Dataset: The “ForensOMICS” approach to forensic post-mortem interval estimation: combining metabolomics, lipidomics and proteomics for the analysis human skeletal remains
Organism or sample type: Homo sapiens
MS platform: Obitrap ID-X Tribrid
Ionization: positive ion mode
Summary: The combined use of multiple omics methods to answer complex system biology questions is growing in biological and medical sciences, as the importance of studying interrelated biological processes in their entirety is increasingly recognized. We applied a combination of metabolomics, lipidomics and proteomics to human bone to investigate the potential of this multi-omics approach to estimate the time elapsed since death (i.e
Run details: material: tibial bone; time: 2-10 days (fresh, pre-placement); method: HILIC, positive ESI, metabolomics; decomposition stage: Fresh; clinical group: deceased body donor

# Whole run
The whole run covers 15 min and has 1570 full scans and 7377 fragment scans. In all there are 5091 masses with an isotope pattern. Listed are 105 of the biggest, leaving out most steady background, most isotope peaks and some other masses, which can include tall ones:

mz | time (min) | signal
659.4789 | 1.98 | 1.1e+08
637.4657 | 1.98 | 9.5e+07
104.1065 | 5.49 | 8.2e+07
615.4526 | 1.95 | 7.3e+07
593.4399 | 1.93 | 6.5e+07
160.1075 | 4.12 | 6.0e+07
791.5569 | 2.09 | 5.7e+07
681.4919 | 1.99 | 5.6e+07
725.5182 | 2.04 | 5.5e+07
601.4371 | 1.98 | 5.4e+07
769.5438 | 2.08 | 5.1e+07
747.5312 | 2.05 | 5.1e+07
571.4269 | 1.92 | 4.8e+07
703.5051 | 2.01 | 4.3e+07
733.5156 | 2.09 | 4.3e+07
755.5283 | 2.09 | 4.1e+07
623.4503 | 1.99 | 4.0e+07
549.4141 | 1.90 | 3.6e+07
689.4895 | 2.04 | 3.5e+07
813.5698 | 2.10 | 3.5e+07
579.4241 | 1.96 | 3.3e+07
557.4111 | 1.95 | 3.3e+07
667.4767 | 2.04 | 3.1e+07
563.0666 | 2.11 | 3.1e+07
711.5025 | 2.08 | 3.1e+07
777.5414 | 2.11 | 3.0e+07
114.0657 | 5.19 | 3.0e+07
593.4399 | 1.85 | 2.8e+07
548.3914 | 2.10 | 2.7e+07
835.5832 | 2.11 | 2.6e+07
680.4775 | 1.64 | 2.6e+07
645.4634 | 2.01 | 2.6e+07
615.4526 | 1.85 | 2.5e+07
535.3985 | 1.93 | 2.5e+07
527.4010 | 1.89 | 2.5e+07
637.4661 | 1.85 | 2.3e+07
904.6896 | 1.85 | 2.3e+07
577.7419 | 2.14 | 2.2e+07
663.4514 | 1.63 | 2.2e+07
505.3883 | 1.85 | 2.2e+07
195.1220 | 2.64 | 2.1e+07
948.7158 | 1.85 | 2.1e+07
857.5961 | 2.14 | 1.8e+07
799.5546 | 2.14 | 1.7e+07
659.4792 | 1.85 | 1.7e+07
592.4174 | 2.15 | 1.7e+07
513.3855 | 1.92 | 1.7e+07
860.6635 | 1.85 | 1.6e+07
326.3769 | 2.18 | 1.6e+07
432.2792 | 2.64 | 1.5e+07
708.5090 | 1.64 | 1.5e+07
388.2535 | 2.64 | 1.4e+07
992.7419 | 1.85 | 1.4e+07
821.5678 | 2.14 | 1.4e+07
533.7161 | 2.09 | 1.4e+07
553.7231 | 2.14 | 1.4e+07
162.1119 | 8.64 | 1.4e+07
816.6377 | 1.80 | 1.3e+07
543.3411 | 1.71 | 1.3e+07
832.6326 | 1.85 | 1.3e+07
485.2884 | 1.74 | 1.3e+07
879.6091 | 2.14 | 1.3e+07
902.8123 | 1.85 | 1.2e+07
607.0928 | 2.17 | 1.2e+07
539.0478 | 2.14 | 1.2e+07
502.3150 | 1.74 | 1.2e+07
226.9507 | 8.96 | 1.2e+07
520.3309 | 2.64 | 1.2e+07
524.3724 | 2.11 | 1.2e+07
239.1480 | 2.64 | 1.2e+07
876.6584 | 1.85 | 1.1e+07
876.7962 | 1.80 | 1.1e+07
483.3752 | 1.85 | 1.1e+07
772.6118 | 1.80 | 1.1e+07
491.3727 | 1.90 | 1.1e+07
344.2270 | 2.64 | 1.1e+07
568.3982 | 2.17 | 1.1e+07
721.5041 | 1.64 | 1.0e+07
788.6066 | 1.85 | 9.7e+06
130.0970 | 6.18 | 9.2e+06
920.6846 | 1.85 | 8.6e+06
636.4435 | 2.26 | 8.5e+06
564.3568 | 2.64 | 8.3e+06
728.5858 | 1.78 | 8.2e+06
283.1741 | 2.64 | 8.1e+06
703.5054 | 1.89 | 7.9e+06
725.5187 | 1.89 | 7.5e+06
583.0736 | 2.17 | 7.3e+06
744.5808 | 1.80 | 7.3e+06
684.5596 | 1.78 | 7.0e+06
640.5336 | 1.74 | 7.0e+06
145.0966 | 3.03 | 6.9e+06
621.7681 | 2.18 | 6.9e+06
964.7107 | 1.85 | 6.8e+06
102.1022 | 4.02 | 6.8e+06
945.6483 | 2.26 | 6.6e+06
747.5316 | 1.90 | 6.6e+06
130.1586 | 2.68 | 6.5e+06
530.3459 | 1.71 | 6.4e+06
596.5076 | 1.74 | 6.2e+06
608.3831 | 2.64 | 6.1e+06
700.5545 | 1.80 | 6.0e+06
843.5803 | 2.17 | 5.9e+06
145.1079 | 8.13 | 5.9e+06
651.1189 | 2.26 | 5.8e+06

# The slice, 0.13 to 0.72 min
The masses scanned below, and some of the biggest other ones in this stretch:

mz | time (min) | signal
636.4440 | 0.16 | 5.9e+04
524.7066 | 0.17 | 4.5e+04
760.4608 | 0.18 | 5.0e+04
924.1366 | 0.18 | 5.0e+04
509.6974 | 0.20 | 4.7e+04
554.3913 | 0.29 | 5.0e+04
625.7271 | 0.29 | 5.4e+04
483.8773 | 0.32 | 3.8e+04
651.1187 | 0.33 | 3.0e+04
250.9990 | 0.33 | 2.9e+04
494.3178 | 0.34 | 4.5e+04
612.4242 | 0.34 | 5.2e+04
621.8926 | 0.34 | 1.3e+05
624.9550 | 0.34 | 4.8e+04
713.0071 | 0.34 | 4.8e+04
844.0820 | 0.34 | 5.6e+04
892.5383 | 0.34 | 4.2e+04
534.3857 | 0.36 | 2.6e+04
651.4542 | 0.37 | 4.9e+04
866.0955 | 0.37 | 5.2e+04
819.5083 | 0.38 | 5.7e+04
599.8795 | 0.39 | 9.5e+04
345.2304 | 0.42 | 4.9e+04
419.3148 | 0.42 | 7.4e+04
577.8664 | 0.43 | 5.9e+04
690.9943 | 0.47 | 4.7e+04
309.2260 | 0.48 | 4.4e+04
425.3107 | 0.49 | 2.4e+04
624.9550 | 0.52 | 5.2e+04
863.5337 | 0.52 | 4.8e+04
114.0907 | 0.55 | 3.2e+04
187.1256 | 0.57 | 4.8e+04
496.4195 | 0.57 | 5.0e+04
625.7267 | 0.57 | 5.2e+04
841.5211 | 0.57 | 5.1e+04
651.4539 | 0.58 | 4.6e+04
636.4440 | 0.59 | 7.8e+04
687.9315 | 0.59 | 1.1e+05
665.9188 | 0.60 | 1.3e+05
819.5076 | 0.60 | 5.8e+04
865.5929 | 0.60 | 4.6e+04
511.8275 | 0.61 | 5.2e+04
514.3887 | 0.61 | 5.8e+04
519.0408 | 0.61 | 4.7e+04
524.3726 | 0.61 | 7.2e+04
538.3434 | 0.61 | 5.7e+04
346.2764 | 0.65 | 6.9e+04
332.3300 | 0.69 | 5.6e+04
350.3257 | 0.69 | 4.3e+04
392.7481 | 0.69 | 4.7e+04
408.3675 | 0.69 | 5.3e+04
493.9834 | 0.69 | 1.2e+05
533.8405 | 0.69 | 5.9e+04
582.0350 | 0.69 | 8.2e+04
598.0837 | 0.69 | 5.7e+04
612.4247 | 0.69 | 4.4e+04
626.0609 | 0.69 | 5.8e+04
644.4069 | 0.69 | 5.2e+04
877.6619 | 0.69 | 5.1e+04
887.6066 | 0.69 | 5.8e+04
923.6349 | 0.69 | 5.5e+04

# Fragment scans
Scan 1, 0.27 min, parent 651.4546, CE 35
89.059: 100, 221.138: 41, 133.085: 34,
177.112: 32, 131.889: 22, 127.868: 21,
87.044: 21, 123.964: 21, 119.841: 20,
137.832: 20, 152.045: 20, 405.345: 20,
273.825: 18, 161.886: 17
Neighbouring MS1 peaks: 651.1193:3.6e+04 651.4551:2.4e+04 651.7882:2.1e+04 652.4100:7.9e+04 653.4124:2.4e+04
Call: No confident formula. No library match. The spectrum may be mixed.

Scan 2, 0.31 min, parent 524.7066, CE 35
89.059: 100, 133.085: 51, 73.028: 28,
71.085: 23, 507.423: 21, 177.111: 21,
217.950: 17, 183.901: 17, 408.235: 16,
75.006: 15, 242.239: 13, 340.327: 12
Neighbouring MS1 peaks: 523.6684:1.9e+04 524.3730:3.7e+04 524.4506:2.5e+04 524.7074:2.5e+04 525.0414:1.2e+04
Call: No confident formula. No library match. The spectrum may be mixed.

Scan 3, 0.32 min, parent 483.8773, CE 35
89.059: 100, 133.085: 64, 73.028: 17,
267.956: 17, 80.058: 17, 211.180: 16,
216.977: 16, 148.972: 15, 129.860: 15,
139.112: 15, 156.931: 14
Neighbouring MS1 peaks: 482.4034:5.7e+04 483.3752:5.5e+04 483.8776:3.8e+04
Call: No confident formula. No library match. The spectrum may be mixed.

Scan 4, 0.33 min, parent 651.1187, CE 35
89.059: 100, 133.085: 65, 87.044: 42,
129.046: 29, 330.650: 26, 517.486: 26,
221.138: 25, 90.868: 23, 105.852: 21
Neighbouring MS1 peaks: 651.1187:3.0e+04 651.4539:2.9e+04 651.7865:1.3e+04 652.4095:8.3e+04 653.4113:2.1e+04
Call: No confident formula. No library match.

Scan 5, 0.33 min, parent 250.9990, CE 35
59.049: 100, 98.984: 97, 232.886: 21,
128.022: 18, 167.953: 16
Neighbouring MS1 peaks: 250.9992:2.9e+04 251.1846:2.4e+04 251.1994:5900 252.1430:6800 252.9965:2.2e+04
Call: Best ion formula, uncertain: C6H14Cl2O4P+. Estimated probability 0.62. The spectrum may be mixed.
Peak formulas, by exact mass:
59.049 C3H7O+
Candidates for C6H13Cl2O4P [M+H]+, with the chance of each:
Bis-(1-chloro-2-propyl) phosphate, CC(CCl)OP(=O)(O)OC(C)CCl (24%)
something else (76%)

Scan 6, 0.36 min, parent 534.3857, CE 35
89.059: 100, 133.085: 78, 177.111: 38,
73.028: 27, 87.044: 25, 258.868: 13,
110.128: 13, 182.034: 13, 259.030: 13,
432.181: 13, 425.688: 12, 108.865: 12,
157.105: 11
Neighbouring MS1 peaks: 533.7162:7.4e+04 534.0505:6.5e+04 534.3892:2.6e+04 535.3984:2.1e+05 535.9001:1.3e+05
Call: No confident formula. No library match. The spectrum may be mixed.

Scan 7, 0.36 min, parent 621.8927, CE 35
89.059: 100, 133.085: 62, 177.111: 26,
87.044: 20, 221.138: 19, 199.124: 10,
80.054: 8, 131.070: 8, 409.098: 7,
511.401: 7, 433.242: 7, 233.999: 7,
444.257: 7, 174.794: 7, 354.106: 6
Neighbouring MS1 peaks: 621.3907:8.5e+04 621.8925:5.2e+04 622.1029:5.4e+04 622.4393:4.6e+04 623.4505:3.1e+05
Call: No confident formula. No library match. The spectrum may be mixed.

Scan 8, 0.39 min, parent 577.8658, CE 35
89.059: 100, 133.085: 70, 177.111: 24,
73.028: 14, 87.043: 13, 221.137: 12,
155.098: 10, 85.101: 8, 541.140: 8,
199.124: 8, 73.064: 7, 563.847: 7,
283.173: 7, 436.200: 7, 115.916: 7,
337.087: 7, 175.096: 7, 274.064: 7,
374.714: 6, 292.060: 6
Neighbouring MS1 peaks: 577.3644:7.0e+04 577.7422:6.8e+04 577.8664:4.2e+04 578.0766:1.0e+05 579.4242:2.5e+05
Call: No confident formula. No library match. The spectrum may be mixed.

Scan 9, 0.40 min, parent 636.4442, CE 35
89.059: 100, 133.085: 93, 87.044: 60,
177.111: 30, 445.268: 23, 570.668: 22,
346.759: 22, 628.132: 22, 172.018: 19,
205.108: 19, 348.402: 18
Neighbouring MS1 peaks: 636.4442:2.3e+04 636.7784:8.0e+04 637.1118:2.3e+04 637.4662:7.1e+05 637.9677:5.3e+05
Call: Best ion formula, uncertain: C36H62NO8+. This scan alone may not settle the call. Estimated probability 0.69. The spectrum may be mixed.
Peak formulas, by exact mass:
87.044 C4H7O2+
205.108 C12H15NO2+•

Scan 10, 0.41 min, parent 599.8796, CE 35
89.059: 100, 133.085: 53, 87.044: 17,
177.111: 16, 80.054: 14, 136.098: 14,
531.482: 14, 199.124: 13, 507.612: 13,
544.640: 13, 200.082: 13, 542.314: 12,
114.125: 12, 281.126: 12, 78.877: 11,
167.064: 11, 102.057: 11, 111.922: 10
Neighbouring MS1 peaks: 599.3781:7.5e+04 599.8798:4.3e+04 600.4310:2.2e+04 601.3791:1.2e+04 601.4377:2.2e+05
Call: No confident formula. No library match. The spectrum may be mixed.

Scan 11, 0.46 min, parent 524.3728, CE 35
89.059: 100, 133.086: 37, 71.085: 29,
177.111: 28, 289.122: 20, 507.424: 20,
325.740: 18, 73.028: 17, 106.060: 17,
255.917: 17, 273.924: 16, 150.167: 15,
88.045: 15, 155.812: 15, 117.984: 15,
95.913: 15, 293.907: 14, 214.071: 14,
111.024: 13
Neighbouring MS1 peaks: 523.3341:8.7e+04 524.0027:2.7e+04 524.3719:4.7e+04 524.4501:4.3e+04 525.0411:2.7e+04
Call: No confident formula. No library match. The spectrum may be mixed.

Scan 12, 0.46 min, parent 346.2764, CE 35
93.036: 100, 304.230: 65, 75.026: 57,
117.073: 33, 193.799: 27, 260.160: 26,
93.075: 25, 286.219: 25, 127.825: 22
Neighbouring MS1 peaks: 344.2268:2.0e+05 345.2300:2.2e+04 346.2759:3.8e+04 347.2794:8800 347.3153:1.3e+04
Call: Precursor loses C3H6 to 304.230. Tentative formulas, best first: C19H40NO2S+ 0.11. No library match.

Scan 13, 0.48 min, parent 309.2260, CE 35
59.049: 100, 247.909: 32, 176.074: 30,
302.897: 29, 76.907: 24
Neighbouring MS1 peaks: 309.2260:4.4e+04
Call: [M+H]+ of C15H32O6; best candidate, uncertain: PPG (5), CC(O)COC(C)COC(C)COC(C)COC(C)CO. Some main peaks are unassigned, so the spectrum may be mixed.

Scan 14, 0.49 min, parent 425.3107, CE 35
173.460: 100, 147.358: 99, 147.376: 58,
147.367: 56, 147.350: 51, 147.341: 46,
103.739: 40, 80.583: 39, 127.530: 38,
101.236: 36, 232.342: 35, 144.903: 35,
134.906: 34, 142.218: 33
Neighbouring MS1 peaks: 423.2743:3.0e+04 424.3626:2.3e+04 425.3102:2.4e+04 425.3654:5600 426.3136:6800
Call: Best ion formula, uncertain: C21H45O8+. This scan alone may not settle the call. Some main peaks are unassigned, so the spectrum may be mixed.

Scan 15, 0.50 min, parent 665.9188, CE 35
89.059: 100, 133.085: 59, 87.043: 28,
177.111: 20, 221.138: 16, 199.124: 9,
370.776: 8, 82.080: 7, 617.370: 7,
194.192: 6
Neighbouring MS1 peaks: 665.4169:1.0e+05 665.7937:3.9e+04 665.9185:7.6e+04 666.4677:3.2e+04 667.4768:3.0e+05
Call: No confident formula. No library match. The spectrum may be mixed.

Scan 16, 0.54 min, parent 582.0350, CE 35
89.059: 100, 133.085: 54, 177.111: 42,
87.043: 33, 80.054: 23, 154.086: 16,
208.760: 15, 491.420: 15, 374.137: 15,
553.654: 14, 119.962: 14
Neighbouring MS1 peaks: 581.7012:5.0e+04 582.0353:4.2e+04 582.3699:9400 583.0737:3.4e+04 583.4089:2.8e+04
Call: No confident formula. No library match. The spectrum may be mixed.

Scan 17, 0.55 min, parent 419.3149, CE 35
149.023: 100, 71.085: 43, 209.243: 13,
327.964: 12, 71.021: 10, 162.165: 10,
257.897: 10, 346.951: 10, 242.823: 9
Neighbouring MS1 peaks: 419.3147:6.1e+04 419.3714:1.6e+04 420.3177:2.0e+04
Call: Best ion formula, uncertain: C26H43O4+. Estimated probability 0.62.
Peak formulas, by exact mass:
71.085 C5H11+
149.023 C8H5O3+

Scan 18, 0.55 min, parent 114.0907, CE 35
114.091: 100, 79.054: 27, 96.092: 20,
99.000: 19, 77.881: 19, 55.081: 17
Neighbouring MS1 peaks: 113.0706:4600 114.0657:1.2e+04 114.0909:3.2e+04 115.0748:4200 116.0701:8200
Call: Best ion formula, uncertain: C6H12NO+.

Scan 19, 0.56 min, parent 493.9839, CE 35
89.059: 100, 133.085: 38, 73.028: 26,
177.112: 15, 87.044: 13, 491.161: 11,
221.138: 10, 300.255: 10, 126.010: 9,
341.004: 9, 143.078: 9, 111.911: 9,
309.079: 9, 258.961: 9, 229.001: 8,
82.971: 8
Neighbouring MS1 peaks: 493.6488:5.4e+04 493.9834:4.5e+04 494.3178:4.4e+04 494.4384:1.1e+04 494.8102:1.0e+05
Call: No confident formula. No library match. The spectrum may be mixed.

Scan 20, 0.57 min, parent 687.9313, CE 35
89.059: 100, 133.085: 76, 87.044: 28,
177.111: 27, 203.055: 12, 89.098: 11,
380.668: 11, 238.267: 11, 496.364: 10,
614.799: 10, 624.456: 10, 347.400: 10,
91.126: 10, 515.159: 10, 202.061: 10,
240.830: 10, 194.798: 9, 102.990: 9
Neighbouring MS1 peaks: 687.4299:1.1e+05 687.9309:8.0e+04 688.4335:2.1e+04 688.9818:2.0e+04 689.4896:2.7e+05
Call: No confident formula. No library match. The spectrum may be mixed.

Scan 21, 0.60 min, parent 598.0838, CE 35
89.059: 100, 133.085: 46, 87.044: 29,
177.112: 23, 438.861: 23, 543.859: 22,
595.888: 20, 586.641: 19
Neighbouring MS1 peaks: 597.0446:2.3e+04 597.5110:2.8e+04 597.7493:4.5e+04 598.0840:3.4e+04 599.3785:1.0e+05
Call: Tentative formulas, best first: C18H25NNaO20+ 0.10. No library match. The spectrum may be mixed.

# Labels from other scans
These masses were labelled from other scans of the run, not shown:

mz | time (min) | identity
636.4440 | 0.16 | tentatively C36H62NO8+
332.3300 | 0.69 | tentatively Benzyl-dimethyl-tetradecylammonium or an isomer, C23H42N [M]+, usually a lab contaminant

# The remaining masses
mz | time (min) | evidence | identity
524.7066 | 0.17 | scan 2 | not assigned
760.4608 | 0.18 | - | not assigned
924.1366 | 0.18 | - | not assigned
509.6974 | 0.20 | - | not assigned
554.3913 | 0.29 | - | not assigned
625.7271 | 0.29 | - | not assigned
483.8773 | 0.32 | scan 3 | not assigned
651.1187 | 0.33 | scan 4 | not assigned
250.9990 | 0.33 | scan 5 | tentatively C6H14Cl2O4P+ (the spectrum may be mixed)
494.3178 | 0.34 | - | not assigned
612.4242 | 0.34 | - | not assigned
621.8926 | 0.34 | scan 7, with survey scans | probably an isotope peak of 621.3909
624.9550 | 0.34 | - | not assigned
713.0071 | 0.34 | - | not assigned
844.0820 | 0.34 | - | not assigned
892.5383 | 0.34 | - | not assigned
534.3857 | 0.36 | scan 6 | not assigned
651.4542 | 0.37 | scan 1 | not assigned
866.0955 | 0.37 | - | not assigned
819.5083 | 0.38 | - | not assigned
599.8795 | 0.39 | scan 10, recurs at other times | not assigned (perhaps background, or a peak's tail)
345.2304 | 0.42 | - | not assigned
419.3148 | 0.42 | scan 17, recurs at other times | tentatively C26H43O4+ (perhaps background, or a peak's tail)
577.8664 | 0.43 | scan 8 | not assigned
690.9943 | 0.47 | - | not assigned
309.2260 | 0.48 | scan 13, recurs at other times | tentatively PPG (5), C15H32O6 [M+H]+ (the spectrum may be mixed), usually a lab contaminant (perhaps background, or a peak's tail)
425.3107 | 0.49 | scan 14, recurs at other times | tentatively C21H45O8+ (the spectrum may be mixed) (perhaps background, or a peak's tail)
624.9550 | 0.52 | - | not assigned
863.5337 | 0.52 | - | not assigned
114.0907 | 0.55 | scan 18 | tentatively C6H12NO+
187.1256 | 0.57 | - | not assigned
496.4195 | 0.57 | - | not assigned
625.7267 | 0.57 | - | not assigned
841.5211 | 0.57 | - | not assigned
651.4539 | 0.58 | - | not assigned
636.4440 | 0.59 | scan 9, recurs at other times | tentatively C36H62NO8+ (the spectrum may be mixed) (perhaps background, or a peak's tail)
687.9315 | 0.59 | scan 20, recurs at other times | not assigned (perhaps background, or a peak's tail)
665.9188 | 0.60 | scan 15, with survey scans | probably an isotope peak of 665.4171
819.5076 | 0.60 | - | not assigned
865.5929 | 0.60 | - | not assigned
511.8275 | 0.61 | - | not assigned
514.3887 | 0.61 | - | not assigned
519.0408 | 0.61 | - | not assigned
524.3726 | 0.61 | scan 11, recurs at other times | not assigned (perhaps background, or a peak's tail)
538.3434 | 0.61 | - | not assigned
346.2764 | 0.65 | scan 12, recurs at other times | not assigned (perhaps background, or a peak's tail)
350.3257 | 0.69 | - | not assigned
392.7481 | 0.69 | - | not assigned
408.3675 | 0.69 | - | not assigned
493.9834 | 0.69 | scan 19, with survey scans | probably an isotope peak of 493.6490
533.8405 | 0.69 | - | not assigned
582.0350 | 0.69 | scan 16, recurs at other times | not assigned (perhaps background, or a peak's tail)
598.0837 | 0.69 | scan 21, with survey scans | probably an isotope peak of 597.7493
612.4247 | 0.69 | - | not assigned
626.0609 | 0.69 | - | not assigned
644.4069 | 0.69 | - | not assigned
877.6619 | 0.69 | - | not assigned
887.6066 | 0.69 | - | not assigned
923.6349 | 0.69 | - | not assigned